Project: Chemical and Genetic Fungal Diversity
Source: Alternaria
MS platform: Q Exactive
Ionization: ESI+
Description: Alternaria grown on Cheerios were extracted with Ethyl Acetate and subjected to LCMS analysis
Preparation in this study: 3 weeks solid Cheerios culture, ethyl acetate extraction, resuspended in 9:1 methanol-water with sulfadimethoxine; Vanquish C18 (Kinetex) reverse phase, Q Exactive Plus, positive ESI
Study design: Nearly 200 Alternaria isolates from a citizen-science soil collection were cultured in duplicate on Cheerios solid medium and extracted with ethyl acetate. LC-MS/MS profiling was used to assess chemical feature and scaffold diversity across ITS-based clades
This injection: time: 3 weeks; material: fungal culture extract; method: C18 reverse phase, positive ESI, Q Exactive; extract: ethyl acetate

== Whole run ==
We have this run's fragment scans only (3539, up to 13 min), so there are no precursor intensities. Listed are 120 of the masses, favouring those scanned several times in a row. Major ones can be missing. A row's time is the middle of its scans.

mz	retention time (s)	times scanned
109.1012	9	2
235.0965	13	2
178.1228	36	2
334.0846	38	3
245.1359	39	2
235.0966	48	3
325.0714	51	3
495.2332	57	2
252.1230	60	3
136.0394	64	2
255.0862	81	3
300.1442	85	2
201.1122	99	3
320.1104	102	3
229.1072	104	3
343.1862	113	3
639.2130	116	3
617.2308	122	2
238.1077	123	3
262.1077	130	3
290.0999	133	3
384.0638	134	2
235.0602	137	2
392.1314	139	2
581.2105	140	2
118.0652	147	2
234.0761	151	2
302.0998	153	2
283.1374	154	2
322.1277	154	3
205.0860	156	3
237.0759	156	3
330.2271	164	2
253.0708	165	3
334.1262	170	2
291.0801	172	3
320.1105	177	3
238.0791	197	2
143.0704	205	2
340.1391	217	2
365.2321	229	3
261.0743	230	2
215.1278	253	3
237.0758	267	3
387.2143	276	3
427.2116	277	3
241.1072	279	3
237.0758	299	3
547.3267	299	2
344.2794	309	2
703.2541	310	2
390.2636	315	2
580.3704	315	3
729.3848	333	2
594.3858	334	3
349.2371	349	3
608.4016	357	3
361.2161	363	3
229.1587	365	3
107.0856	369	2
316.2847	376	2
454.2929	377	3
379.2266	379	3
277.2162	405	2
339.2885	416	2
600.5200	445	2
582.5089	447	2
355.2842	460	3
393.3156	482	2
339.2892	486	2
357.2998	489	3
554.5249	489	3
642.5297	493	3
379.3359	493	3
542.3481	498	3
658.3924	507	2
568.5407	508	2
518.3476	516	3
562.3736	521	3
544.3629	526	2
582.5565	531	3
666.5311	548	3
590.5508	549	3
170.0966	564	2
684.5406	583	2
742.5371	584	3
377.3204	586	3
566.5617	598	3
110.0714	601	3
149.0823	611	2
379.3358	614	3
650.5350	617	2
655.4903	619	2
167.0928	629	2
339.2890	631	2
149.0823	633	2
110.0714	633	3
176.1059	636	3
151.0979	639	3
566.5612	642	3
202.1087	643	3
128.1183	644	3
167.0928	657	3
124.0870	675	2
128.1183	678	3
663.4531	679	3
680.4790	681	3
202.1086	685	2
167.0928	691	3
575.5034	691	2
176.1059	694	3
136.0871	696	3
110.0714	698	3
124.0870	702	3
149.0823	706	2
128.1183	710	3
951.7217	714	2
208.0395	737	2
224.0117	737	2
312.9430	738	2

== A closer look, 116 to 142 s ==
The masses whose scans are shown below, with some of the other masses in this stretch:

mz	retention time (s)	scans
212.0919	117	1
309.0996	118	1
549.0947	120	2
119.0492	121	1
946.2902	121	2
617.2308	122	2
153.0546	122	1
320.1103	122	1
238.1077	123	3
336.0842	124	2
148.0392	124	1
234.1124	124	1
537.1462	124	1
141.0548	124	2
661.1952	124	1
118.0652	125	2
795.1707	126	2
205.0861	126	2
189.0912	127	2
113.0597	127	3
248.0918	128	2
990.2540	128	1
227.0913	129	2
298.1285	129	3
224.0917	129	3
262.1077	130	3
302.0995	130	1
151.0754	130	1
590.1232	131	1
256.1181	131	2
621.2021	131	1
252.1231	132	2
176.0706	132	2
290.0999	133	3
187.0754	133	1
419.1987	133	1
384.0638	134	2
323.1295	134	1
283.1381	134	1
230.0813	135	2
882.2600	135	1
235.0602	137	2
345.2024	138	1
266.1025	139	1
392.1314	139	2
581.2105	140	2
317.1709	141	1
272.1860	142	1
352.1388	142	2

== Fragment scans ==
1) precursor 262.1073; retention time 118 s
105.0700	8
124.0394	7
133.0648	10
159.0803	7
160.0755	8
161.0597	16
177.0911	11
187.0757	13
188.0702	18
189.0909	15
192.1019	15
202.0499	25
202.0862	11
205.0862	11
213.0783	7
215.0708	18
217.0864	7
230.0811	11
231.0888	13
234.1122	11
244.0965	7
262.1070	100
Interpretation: The ion is C14H16NO4+. Confidence 0.98.
Peaks: 262.1070 C14H16NO4+ precursor | 244.0965 C14H14NO3+ (loss of H2O) | 234.1122 C13H16NO3+ (loss of CO) | 231.0888 C13H13NO3+• | 230.0811 C13H12NO3+ (loss of CH4O) | 217.0864 C13H13O3+ (loss of CH3NO) | 215.0708 C13H11O3+ (loss of CH5NO) | 213.0783 C13H11NO2+• | 205.0862 C12H13O3+ (loss of C2H3NO) | 202.0862 C12H12NO2+ (loss of C2H4O2) | 202.0499 C11H8NO3+ (loss of C3H8O) | 192.1019 C11H14NO2+ (loss of C3H2O2) | 189.0909 C12H13O2+ (loss of C2H3NO2) | 188.0702 C11H10NO2+ (loss of C3H6O2) | 187.0757 C12H11O2+ (loss of C2H5NO2) | 177.0911 C11H13O2+ (loss of C3H3NO2) | 161.0597 C10H9O2+ | 160.0755 C10H10NO+ | 159.0803 C11H11O+ | 133.0648 C9H9O+ | 124.0394 C6H6NO2+ | 105.0700 C8H9+

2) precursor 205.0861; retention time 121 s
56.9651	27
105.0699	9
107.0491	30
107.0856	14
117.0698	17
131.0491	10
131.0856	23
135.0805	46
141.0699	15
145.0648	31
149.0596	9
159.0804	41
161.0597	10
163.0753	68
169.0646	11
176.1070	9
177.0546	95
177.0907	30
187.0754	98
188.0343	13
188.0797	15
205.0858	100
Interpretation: The ion is C12H13O3+. Confidence 1.00.
Peaks: 205.0858 C12H13O3+ precursor | 187.0754 C12H11O2+ (loss of H2O) | 177.0907 C11H13O2+ (loss of CO) | 177.0546 C10H9O3+ (loss of C2H4) | 169.0646 C12H9O+ (loss of 2 H2O) | 163.0753 C10H11O2+ (loss of C2H2O) | 161.0597 C10H9O2+ (loss of C2H4O) | 159.0804 C11H11O+ (loss of CH2O2) | 149.0596 C9H9O2+ (loss of C3H4O) | 145.0648 C10H9O+ (loss of C2H4O2) | 141.0699 C11H9+ (loss of CH2O2 + H2O) | 135.0805 C9H11O+ (loss of C3H2O2) | 131.0856 C10H11+ (loss of C2H2O3) | 131.0491 C9H7O+ (loss of C3H6O2) | 117.0698 C9H9+ (loss of C3H4O3) | 107.0856 C8H11+ (loss of C4H2O3) | 107.0491 C7H7O+ (loss of C5H6O2) | 105.0699 C8H9+

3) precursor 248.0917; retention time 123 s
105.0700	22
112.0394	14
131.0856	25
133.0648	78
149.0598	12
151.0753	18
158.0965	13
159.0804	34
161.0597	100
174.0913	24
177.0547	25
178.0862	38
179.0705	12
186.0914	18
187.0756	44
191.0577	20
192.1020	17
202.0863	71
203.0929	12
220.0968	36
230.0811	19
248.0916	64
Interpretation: The ion is C13H14NO4+. Confidence 0.98.
Peaks: 248.0916 C13H14NO4+ precursor | 230.0811 C13H12NO3+ (loss of H2O) | 220.0968 C12H14NO3+ (loss of CO) | 202.0863 C12H12NO2+ (loss of CH2O2) | 192.1020 C11H14NO2+ (loss of C2O2) | 191.0577 C10H9NO3+• | 187.0756 C12H11O2+ (loss of CH3NO2) | 186.0914 C12H12NO+ (loss of CH2O3) | 179.0705 C10H11O3+ (loss of C3H3NO) | 178.0862 C10H12NO2+ (loss of C3H2O2) | 177.0547 C10H9O3+ (loss of C3H5NO) | 174.0913 C11H12NO+ (loss of C2H2O3) | 161.0597 C10H9O2+ (loss of C3H5NO2) | 159.0804 C11H11O+ (loss of C2H3NO3) | 158.0965 C11H12N+ (loss of C2H2O4) | 151.0753 C9H11O2+ (loss of C4H3NO2) | 149.0598 C9H9O2+ (loss of C4H5NO2) | 133.0648 C9H9O+ | 131.0856 C10H11+ | 112.0394 C5H6NO2+ | 105.0700 C8H9+

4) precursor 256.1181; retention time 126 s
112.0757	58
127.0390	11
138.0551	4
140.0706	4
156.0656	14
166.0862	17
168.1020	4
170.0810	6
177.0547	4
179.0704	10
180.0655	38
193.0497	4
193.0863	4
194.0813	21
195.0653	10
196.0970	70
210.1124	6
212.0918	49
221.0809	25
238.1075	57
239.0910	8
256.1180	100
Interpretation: The ion is C12H18NO5+. Confidence 1.00.
Peaks: 256.1180 C12H18NO5+ precursor | 239.0910 C12H15O5+ (loss of NH3) | 238.1075 C12H16NO4+ (loss of H2O) | 221.0809 C12H13O4+ (loss of H2O + NH3) | 212.0918 C10H14NO4+ (loss of C2H4O) | 210.1124 C11H16NO3+ (loss of CH2O2) | 196.0970 C10H14NO3+ (loss of C2H4O2) | 195.0653 C10H11O4+ (loss of C2H7NO) | 194.0813 C10H12NO3+ (loss of C2H6O2) | 193.0863 C11H13O3+ (loss of CH5NO2) | 193.0497 C10H9O4+ | 180.0655 C9H10NO3+ (loss of C3H8O2) | 179.0704 C10H11O3+ (loss of C2H7NO2) | 177.0547 C10H9O3+ | 170.0810 C8H12NO3+ (loss of C4H6O2) | 168.1020 C9H14NO2+ (loss of C3H4O3) | 166.0862 C9H12NO2+ (loss of C3H6O3) | 156.0656 C7H10NO3+ | 140.0706 C7H10NO2+ | 138.0551 C7H8NO2+ | 127.0390 C6H7O3+ | 112.0757 C6H10NO+

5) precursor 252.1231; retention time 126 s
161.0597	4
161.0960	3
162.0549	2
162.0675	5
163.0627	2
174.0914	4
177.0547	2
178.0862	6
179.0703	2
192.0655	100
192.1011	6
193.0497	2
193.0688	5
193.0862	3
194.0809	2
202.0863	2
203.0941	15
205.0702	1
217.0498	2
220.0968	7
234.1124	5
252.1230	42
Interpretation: The ion is C13H18NO4+. Confidence 0.99.
Peaks: 252.1230 C13H18NO4+ precursor | 234.1124 C13H16NO3+ (loss of H2O) | 220.0968 C12H14NO3+ (loss of CH4O) | 203.0941 C12H13NO2+• | 192.1011 C11H14NO2+ (loss of C2H4O2) | 192.0655 C10H10NO3+ (loss of C3H8O) | 178.0862 C10H12NO2+ (loss of C3H6O2) | 174.0914 C11H12NO+ (loss of C2H6O3)

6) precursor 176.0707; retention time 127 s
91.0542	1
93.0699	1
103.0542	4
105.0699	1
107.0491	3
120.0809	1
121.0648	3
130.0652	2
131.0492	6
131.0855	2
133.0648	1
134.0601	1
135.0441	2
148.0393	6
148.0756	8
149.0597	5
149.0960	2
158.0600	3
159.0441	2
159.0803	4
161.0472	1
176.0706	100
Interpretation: The ion is C10H10NO2+. Confidence 0.99.
Peaks: 176.0706 C10H10NO2+ precursor | 161.0472 C9H7NO2+• | 159.0441 C10H7O2+ (loss of NH3) | 158.0600 C10H8NO+ (loss of H2O) | 149.0597 C9H9O2+ (loss of HCN) | 148.0756 C9H10NO+ (loss of CO) | 148.0393 C8H6NO2+ (loss of C2H4) | 135.0441 C8H7O2+ (loss of C2H3N) | 134.0601 C8H8NO+ (loss of C2H2O) | 133.0648 C9H9O+ (loss of HNCO) | 131.0492 C9H7O+ (loss of CH3NO) | 130.0652 C9H8N+ (loss of CH2O2) | 121.0648 C8H9O+ (loss of C2HNO) | 120.0809 C8H10N+ (loss of C2O2) | 107.0491 C7H7O+ (loss of C3H3NO) | 105.0699 C8H9+ (loss of C2HNO2) | 103.0542 C8H7+ (loss of C2H3NO2) | 93.0699 C7H9+ (loss of C3HNO2) | 91.0542 C7H7+ (loss of C3H3NO2)

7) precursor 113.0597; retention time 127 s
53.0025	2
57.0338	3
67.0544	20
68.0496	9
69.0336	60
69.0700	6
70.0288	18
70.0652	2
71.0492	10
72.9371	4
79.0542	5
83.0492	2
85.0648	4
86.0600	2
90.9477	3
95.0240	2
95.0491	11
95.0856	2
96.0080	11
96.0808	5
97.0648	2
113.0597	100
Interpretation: The ion is C6H9O2+. Confidence 1.00.
Peaks: 113.0597 C6H9O2+ precursor | 95.0491 C6H7O+ (loss of H2O) | 85.0648 C5H9O+ (loss of CO) | 71.0492 C4H7O+ (loss of C2H2O) | 69.0700 C5H9+ (loss of CO2) | 69.0336 C4H5O+ (loss of C2H4O) | 67.0544 C5H7+ (loss of CH2O2) | 57.0338 C3H5O+ (loss of C3H4O)
Structure candidates for C6H10O3 [M+H-H2O]+, most likely first: (Hydroxyethyl)methacrylate, C=C(C)C(=O)OCCO: 14% | none of these: 86%

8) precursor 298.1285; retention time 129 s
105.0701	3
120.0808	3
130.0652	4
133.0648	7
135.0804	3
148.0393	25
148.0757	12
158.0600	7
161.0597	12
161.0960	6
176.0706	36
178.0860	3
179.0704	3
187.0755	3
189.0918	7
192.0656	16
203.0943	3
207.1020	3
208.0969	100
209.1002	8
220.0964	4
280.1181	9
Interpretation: Tentatively Triticone E, CCC=C1C=CC(=O)C(O)C12C(=O)N(OC)C(C)(O)C2O (C14H19NO6, [M+H]+). Confidence 0.53.
Peaks: 280.1181 C14H18NO5+ (loss of H2O) | 220.0964 C12H14NO3+ (loss of C2H6O3) | 208.0969 C11H14NO3+ (loss of C3H6O3) | 192.0656 C10H10NO3+ | 189.0918 C12H13O2+ | 176.0706 C10H10NO2+ | 161.0960 C11H13O+ | 161.0597 C10H9O2+ | 158.0600 C10H8NO+ | 148.0757 C9H10NO+ | 148.0393 C8H6NO2+ | 133.0648 C9H9O+ | 130.0652 C9H8N+
Structure candidates for C14H19NO6 [M+H]+, most likely first: Triticone E, CCC=C1C=CC(=O)C(O)C12C(=O)N(OC)C(C)(O)C2O: 53% | none of these: 47%

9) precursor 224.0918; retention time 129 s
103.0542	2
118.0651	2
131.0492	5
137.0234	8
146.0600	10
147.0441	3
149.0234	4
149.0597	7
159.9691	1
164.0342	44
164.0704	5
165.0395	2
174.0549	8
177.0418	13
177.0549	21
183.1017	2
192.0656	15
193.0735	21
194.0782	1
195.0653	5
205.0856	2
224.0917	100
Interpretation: The ion is C11H14NO4+. Confidence 0.98.
Peaks: 224.0917 C11H14NO4+ precursor | 195.0653 C10H11O4+ (loss of CH3N) | 193.0735 C10H11NO3+• | 192.0656 C10H10NO3+ (loss of CH4O) | 177.0549 C10H9O3+ (loss of CH5NO) | 177.0418 C9H7NO3+• | 174.0549 C10H8NO2+ | 164.0704 C9H10NO2+ (loss of C2H4O2) | 164.0342 C8H6NO3+ (loss of C3H8O) | 149.0597 C9H9O2+ (loss of C2H5NO2) | 149.0234 C8H5O3+ (loss of C3H9NO) | 147.0441 C9H7O2+ (loss of C2H7NO2) | 146.0600 C9H8NO+ (loss of C2H6O3) | 137.0234 C7H5O3+ (loss of C4H9NO) | 131.0492 C9H7O+ (loss of C2H7NO3) | 118.0651 C8H8N+

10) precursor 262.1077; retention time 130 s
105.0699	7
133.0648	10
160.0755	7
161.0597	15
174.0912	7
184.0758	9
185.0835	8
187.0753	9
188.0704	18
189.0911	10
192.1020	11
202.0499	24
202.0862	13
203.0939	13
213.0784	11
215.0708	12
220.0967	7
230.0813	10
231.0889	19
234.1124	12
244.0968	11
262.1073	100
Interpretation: Ion C14H16NO4+; neutral C14H15NO4, RDBE 8; structure open.
Peaks: 262.1073 C14H16NO4+ precursor | 244.0968 C14H14NO3+ (loss of H2O) | 234.1124 C13H16NO3+ (loss of CO) | 231.0889 C13H13NO3+• | 230.0813 C13H12NO3+ (loss of CH4O) | 220.0967 C12H14NO3+ (loss of C2H2O) | 215.0708 C13H11O3+ (loss of CH5NO) | 213.0784 C13H11NO2+• | 203.0939 C12H13NO2+• | 202.0862 C12H12NO2+ (loss of C2H4O2) | 202.0499 C11H8NO3+ (loss of C3H8O) | 192.1020 C11H14NO2+ (loss of C3H2O2) | 189.0911 C12H13O2+ (loss of C2H3NO2) | 188.0704 C11H10NO2+ (loss of C3H6O2) | 187.0753 C12H11O2+ (loss of C2H5NO2) | 185.0835 C12H11NO+• | 184.0758 C12H10NO+ (loss of C2H6O3) | 174.0912 C11H12NO+ (loss of C3H4O3) | 161.0597 C10H9O2+ | 160.0755 C10H10NO+ | 133.0648 C9H9O+ | 105.0699 C8H9+

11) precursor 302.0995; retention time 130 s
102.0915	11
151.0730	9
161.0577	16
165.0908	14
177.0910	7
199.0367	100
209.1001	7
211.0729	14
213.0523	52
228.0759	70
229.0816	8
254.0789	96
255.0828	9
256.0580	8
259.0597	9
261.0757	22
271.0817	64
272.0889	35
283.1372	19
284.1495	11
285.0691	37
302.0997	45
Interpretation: Likely formula C14H17NO5 ([M+Na]+, ion C14H17NNaO5+). Confidence 0.98.
Peaks: 302.0997 C14H17NNaO5+ precursor | 272.0889 C13H15NNaO4+ (loss of CH2O) | 271.0817 C13H14NNaO4+• | 261.0757 C14H13O5+ | 256.0580 C12H11NNaO4+ (loss of C2H6O) | 254.0789 C13H13NNaO3+ (loss of CH4O2) | 228.0759 C12H13NaO3+• | 213.0523 C11H10NaO3+ (loss of C3H7NO2) | 211.0729 C12H12NaO2+ (loss of C2H5NO3) | 199.0367 C10H8NaO3+ | 177.0910 C11H13O2+ | 165.0908 C10H13O2+ | 161.0577 C8H10NaO2+ | 151.0730 C7H12NaO2+ | 102.0915 C5H12NO+
Structure candidates for C14H17NO5 [M+Na]+, most likely first: C=C1C(O)C2(C(=O)N1OC)C(=CCC)C=CC(=O)C2O: 24% | CCC=C1C=CC(=O)C(O)C12C(=O)N(OC)C1(C)OC21: 8% | C=C1C2OC3(O)CC4OC3C2(C(=O)N1OC)C4C=CC: 3% | none of these: 65%

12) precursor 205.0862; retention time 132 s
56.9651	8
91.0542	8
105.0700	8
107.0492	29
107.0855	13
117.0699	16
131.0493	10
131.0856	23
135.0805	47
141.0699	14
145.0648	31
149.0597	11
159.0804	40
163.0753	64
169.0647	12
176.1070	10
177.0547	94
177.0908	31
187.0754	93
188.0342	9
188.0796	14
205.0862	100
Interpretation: The ion is C12H13O3+. Confidence 1.00.
Peaks: 205.0862 C12H13O3+ precursor | 187.0754 C12H11O2+ (loss of H2O) | 177.0908 C11H13O2+ (loss of CO) | 177.0547 C10H9O3+ (loss of C2H4) | 169.0647 C12H9O+ (loss of 2 H2O) | 163.0753 C10H11O2+ (loss of C2H2O) | 159.0804 C11H11O+ (loss of CH2O2) | 149.0597 C9H9O2+ (loss of C3H4O) | 145.0648 C10H9O+ (loss of C2H4O2) | 141.0699 C11H9+ (loss of CH2O2 + H2O) | 135.0805 C9H11O+ (loss of C3H2O2) | 131.0856 C10H11+ (loss of C2H2O3) | 131.0493 C9H7O+ (loss of C3H6O2) | 117.0699 C9H9+ (loss of C3H4O3) | 107.0855 C8H11+ (loss of C4H2O3) | 107.0492 C7H7O+ (loss of C5H6O2) | 105.0700 C8H9+ | 91.0542 C7H7+

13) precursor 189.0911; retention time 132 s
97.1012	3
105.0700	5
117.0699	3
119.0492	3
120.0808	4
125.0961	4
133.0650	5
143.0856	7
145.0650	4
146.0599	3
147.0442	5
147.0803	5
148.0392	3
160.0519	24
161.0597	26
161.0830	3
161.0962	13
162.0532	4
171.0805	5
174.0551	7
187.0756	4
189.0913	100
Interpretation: Precursor ion composition C12H13O2+; no structure assigned.
Peaks: 189.0913 C12H13O2+ precursor | 171.0805 C12H11O+ (loss of H2O) | 161.0962 C11H13O+ (loss of CO) | 161.0597 C10H9O2+ (loss of C2H4) | 160.0519 C10H8O2+• | 147.0803 C10H11O+ (loss of C2H2O) | 147.0442 C9H7O2+ (loss of C3H6) | 145.0650 C10H9O+ (loss of C2H4O) | 143.0856 C11H11+ (loss of CH2O2) | 133.0650 C9H9O+ (loss of C3H4O) | 119.0492 C8H7O+ (loss of C4H6O) | 117.0699 C9H9+ (loss of C3H4O2) | 105.0700 C8H9+ (loss of C4H4O2)

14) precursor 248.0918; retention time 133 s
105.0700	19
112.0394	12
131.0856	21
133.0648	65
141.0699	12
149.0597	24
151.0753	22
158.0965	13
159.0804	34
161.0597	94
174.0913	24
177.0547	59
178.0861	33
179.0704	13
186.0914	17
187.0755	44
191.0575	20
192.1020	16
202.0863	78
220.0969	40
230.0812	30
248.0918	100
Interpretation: The ion is C13H14NO4+. Confidence 0.98.
Peaks: 248.0918 C13H14NO4+ precursor | 230.0812 C13H12NO3+ (loss of H2O) | 220.0969 C12H14NO3+ (loss of CO) | 202.0863 C12H12NO2+ (loss of CH2O2) | 192.1020 C11H14NO2+ (loss of C2O2) | 191.0575 C10H9NO3+• | 187.0755 C12H11O2+ (loss of CH3NO2) | 186.0914 C12H12NO+ (loss of CH2O3) | 179.0704 C10H11O3+ (loss of C3H3NO) | 178.0861 C10H12NO2+ (loss of C3H2O2) | 177.0547 C10H9O3+ (loss of C3H5NO) | 174.0913 C11H12NO+ (loss of C2H2O3) | 161.0597 C10H9O2+ (loss of C3H5NO2) | 159.0804 C11H11O+ (loss of C2H3NO3) | 158.0965 C11H12N+ (loss of C2H2O4) | 151.0753 C9H11O2+ (loss of C4H3NO2) | 149.0597 C9H9O2+ (loss of C4H5NO2) | 141.0699 C11H9+ | 133.0648 C9H9O+ | 131.0856 C10H11+ | 112.0394 C5H6NO2+ | 105.0700 C8H9+

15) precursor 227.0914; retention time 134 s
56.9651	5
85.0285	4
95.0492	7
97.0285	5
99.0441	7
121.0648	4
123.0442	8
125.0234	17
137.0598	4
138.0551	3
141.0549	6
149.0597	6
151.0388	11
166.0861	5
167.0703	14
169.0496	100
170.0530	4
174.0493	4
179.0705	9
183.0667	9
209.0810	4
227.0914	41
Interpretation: Likely formula C11H14O5 ([M+H]+, ion C11H15O5+). Confidence 0.79.
Peaks: 227.0914 C11H15O5+ precursor | 209.0810 C11H13O4+ (loss of H2O) | 179.0705 C10H11O3+ (loss of CH4O2) | 169.0496 C8H9O4+ (loss of C3H6O) | 167.0703 C9H11O3+ (loss of C2H4O2) | 151.0388 C8H7O3+ (loss of C3H8O2) | 149.0597 C9H9O2+ (loss of C2H6O3) | 141.0549 C7H9O3+ (loss of C4H6O2) | 137.0598 C8H9O2+ (loss of C3H6O3) | 125.0234 C6H5O3+ | 123.0442 C7H7O2+ | 99.0441 C5H7O2+ | 97.0285 C5H5O2+ | 95.0492 C6H7O+

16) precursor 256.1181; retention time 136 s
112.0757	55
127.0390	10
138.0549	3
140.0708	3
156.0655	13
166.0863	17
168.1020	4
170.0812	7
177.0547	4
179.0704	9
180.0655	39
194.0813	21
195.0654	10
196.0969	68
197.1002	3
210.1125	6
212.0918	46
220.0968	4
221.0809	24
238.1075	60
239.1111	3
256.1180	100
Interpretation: The ion is C12H18NO5+. Confidence 1.00.
Peaks: 256.1180 C12H18NO5+ precursor | 238.1075 C12H16NO4+ (loss of H2O) | 221.0809 C12H13O4+ (loss of H2O + NH3) | 220.0968 C12H14NO3+ (loss of 2 H2O) | 212.0918 C10H14NO4+ (loss of C2H4O) | 210.1125 C11H16NO3+ (loss of CH2O2) | 196.0969 C10H14NO3+ (loss of C2H4O2) | 195.0654 C10H11O4+ (loss of C2H7NO) | 194.0813 C10H12NO3+ (loss of C2H6O2) | 180.0655 C9H10NO3+ (loss of C3H8O2) | 179.0704 C10H11O3+ (loss of C2H7NO2) | 177.0547 C10H9O3+ | 170.0812 C8H12NO3+ (loss of C4H6O2) | 168.1020 C9H14NO2+ (loss of C3H4O3) | 166.0863 C9H12NO2+ (loss of C3H6O3) | 156.0655 C7H10NO3+ | 140.0708 C7H10NO2+ | 138.0549 C7H8NO2+ | 127.0390 C6H7O3+ | 112.0757 C6H10NO+

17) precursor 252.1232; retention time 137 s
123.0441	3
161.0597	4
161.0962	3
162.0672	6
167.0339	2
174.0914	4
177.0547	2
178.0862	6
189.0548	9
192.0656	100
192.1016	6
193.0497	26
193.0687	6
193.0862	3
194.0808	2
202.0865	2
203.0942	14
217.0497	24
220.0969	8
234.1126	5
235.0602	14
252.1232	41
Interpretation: The ion is C13H18NO4+. Confidence 0.99.
Peaks: 252.1232 C13H18NO4+ precursor | 234.1126 C13H16NO3+ (loss of H2O) | 220.0969 C12H14NO3+ (loss of CH4O) | 203.0942 C12H13NO2+• | 193.0497 C10H9O4+ (loss of C3H9N) | 192.1016 C11H14NO2+ (loss of C2H4O2) | 192.0656 C10H10NO3+ (loss of C3H8O) | 189.0548 C11H9O3+ | 178.0862 C10H12NO2+ (loss of C3H6O2) | 174.0914 C11H12NO+ (loss of C2H6O3)

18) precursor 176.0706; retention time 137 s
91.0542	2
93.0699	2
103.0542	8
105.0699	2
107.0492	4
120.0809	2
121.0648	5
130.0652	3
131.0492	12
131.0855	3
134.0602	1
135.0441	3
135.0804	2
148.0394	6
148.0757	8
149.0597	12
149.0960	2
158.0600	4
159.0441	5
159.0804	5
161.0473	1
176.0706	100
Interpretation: The ion is C10H10NO2+. Confidence 0.99.
Peaks: 176.0706 C10H10NO2+ precursor | 159.0441 C10H7O2+ (loss of NH3) | 158.0600 C10H8NO+ (loss of H2O) | 149.0597 C9H9O2+ (loss of HCN) | 148.0757 C9H10NO+ (loss of CO) | 148.0394 C8H6NO2+ (loss of C2H4) | 135.0441 C8H7O2+ (loss of C2H3N) | 134.0602 C8H8NO+ (loss of C2H2O) | 131.0492 C9H7O+ (loss of CH3NO) | 130.0652 C9H8N+ (loss of CH2O2) | 121.0648 C8H9O+ (loss of C2HNO) | 120.0809 C8H10N+ (loss of C2O2) | 107.0492 C7H7O+ (loss of C3H3NO) | 105.0699 C8H9+ (loss of C2HNO2) | 103.0542 C8H7+ (loss of C2H3NO2) | 93.0699 C7H9+ (loss of C3HNO2) | 91.0542 C7H7+ (loss of C3H3NO2)

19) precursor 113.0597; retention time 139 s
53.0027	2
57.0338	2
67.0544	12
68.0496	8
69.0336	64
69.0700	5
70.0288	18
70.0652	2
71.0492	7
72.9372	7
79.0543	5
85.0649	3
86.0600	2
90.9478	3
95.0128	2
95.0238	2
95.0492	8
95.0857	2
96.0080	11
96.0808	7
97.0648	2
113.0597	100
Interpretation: The ion is C6H9O2+. Confidence 1.00.
Peaks: 113.0597 C6H9O2+ precursor | 95.0492 C6H7O+ (loss of H2O) | 85.0649 C5H9O+ (loss of CO) | 71.0492 C4H7O+ (loss of C2H2O) | 69.0700 C5H9+ (loss of CO2) | 69.0336 C4H5O+ (loss of C2H4O) | 67.0544 C5H7+ (loss of CH2O2)
Structure candidates for C6H10O3 [M+H-H2O]+, most likely first: (Hydroxyethyl)methacrylate, C=C(C)C(=O)OCCO: 14% | none of these: 86%

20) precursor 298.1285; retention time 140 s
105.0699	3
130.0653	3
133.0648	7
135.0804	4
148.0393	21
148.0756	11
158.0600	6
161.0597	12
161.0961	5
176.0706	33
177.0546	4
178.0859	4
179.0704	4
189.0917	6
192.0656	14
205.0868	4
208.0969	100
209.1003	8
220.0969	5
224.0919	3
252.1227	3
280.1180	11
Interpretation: Tentatively Triticone E, CCC=C1C=CC(=O)C(O)C12C(=O)N(OC)C(C)(O)C2O (C14H19NO6, [M+H]+). Confidence 0.53.
Peaks: 280.1180 C14H18NO5+ (loss of H2O) | 220.0969 C12H14NO3+ (loss of C2H6O3) | 208.0969 C11H14NO3+ (loss of C3H6O3) | 205.0868 C12H13O3+ (loss of C2H7NO3) | 192.0656 C10H10NO3+ | 189.0917 C12H13O2+ | 179.0704 C10H11O3+ | 176.0706 C10H10NO2+ | 161.0961 C11H13O+ | 161.0597 C10H9O2+ | 158.0600 C10H8NO+ | 148.0756 C9H10NO+ | 148.0393 C8H6NO2+ | 133.0648 C9H9O+
Structure candidates for C14H19NO6 [M+H]+, most likely first: Triticone E, CCC=C1C=CC(=O)C(O)C12C(=O)N(OC)C(C)(O)C2O: 53% | none of these: 47%

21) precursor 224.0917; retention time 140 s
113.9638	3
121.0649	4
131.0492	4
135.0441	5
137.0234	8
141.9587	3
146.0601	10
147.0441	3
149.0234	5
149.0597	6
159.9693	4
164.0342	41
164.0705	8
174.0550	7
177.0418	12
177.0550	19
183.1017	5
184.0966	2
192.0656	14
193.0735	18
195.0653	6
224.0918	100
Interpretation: The ion is C11H14NO4+. Confidence 0.98.
Peaks: 224.0918 C11H14NO4+ precursor | 195.0653 C10H11O4+ (loss of CH3N) | 193.0735 C10H11NO3+• | 192.0656 C10H10NO3+ (loss of CH4O) | 177.0550 C10H9O3+ (loss of CH5NO) | 177.0418 C9H7NO3+• | 174.0550 C10H8NO2+ | 164.0705 C9H10NO2+ (loss of C2H4O2) | 164.0342 C8H6NO3+ (loss of C3H8O) | 149.0597 C9H9O2+ (loss of C2H5NO2) | 149.0234 C8H5O3+ (loss of C3H9NO) | 147.0441 C9H7O2+ (loss of C2H7NO2) | 146.0601 C9H8NO+ (loss of C2H6O3) | 137.0234 C7H5O3+ (loss of C4H9NO) | 135.0441 C8H7O2+ (loss of C3H7NO2) | 131.0492 C9H7O+ (loss of C2H7NO3) | 121.0649 C8H9O+

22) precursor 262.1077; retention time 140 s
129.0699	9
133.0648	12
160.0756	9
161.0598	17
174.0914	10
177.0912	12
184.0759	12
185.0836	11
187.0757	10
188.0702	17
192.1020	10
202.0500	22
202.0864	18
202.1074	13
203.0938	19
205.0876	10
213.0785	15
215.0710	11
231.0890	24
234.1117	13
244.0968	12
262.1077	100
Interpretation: Formula only (level 4): ion C14H16NO4+; adduct uncertain.
Peaks: 262.1077 C14H16NO4+ precursor | 244.0968 C14H14NO3+ (loss of H2O) | 234.1117 C13H16NO3+ (loss of CO) | 231.0890 C13H13NO3+• | 215.0710 C13H11O3+ (loss of CH5NO) | 213.0785 C13H11NO2+• | 203.0938 C12H13NO2+• | 202.0864 C12H12NO2+ (loss of C2H4O2) | 202.0500 C11H8NO3+ (loss of C3H8O) | 192.1020 C11H14NO2+ (loss of C3H2O2) | 188.0702 C11H10NO2+ (loss of C3H6O2) | 187.0757 C12H11O2+ (loss of C2H5NO2) | 185.0836 C12H11NO+• | 184.0759 C12H10NO+ (loss of C2H6O3) | 177.0912 C11H13O2+ (loss of C3H3NO2) | 174.0914 C11H12NO+ (loss of C3H4O3) | 161.0598 C10H9O2+ | 160.0756 C10H10NO+ | 133.0648 C9H9O+ | 129.0699 C10H9+

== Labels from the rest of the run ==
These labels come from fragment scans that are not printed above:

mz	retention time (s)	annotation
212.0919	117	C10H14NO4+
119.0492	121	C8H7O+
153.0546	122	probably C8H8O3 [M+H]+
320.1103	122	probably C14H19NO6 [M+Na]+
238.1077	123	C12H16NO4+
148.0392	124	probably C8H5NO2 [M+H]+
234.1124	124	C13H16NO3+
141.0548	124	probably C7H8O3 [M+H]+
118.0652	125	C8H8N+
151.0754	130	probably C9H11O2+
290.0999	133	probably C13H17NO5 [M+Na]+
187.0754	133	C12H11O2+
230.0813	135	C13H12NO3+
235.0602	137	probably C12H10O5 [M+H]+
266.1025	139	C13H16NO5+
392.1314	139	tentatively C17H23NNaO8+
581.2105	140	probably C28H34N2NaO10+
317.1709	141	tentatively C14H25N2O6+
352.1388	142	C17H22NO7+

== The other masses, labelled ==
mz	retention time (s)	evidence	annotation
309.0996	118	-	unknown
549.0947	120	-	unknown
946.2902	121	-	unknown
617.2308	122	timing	probably [2M+Na]+ of the molecule that gives 320.1103 (C14H19NO6)
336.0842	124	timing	probably [M+K]+ of the molecule that gives 320.1103 (C14H19NO6)
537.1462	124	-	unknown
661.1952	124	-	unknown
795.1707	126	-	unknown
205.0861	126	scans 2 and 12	C12H13O3+
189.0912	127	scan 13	C12H13O2+
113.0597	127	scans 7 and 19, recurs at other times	C6H9O2+ (perhaps background, or a peak's tail)
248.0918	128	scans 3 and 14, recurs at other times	C13H14NO4+ (perhaps background, or a peak's tail)
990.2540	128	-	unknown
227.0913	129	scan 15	probably C11H14O5 [M+H]+
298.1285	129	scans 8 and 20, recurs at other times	tentatively Triticone E, C14H19NO6 [M+H]+ (perhaps background, or a peak's tail)
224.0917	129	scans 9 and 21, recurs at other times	C11H14NO4+ (perhaps background, or a peak's tail)
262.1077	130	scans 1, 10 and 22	C14H16NO4+
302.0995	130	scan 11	probably C14H17NO5 [M+Na]+
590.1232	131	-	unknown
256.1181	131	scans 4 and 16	C12H18NO5+
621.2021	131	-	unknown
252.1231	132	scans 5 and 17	C13H18NO4+
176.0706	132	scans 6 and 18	C10H10NO2+
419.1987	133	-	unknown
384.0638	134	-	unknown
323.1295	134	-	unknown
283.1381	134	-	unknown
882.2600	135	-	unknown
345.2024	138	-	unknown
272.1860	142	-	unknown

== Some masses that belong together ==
- At 122 s, 3 masses probably come from one molecule, C14H19NO6: 320.1103 [M+Na]+, 336.0842 [M+K]+ and 617.2308 [2M+Na]+.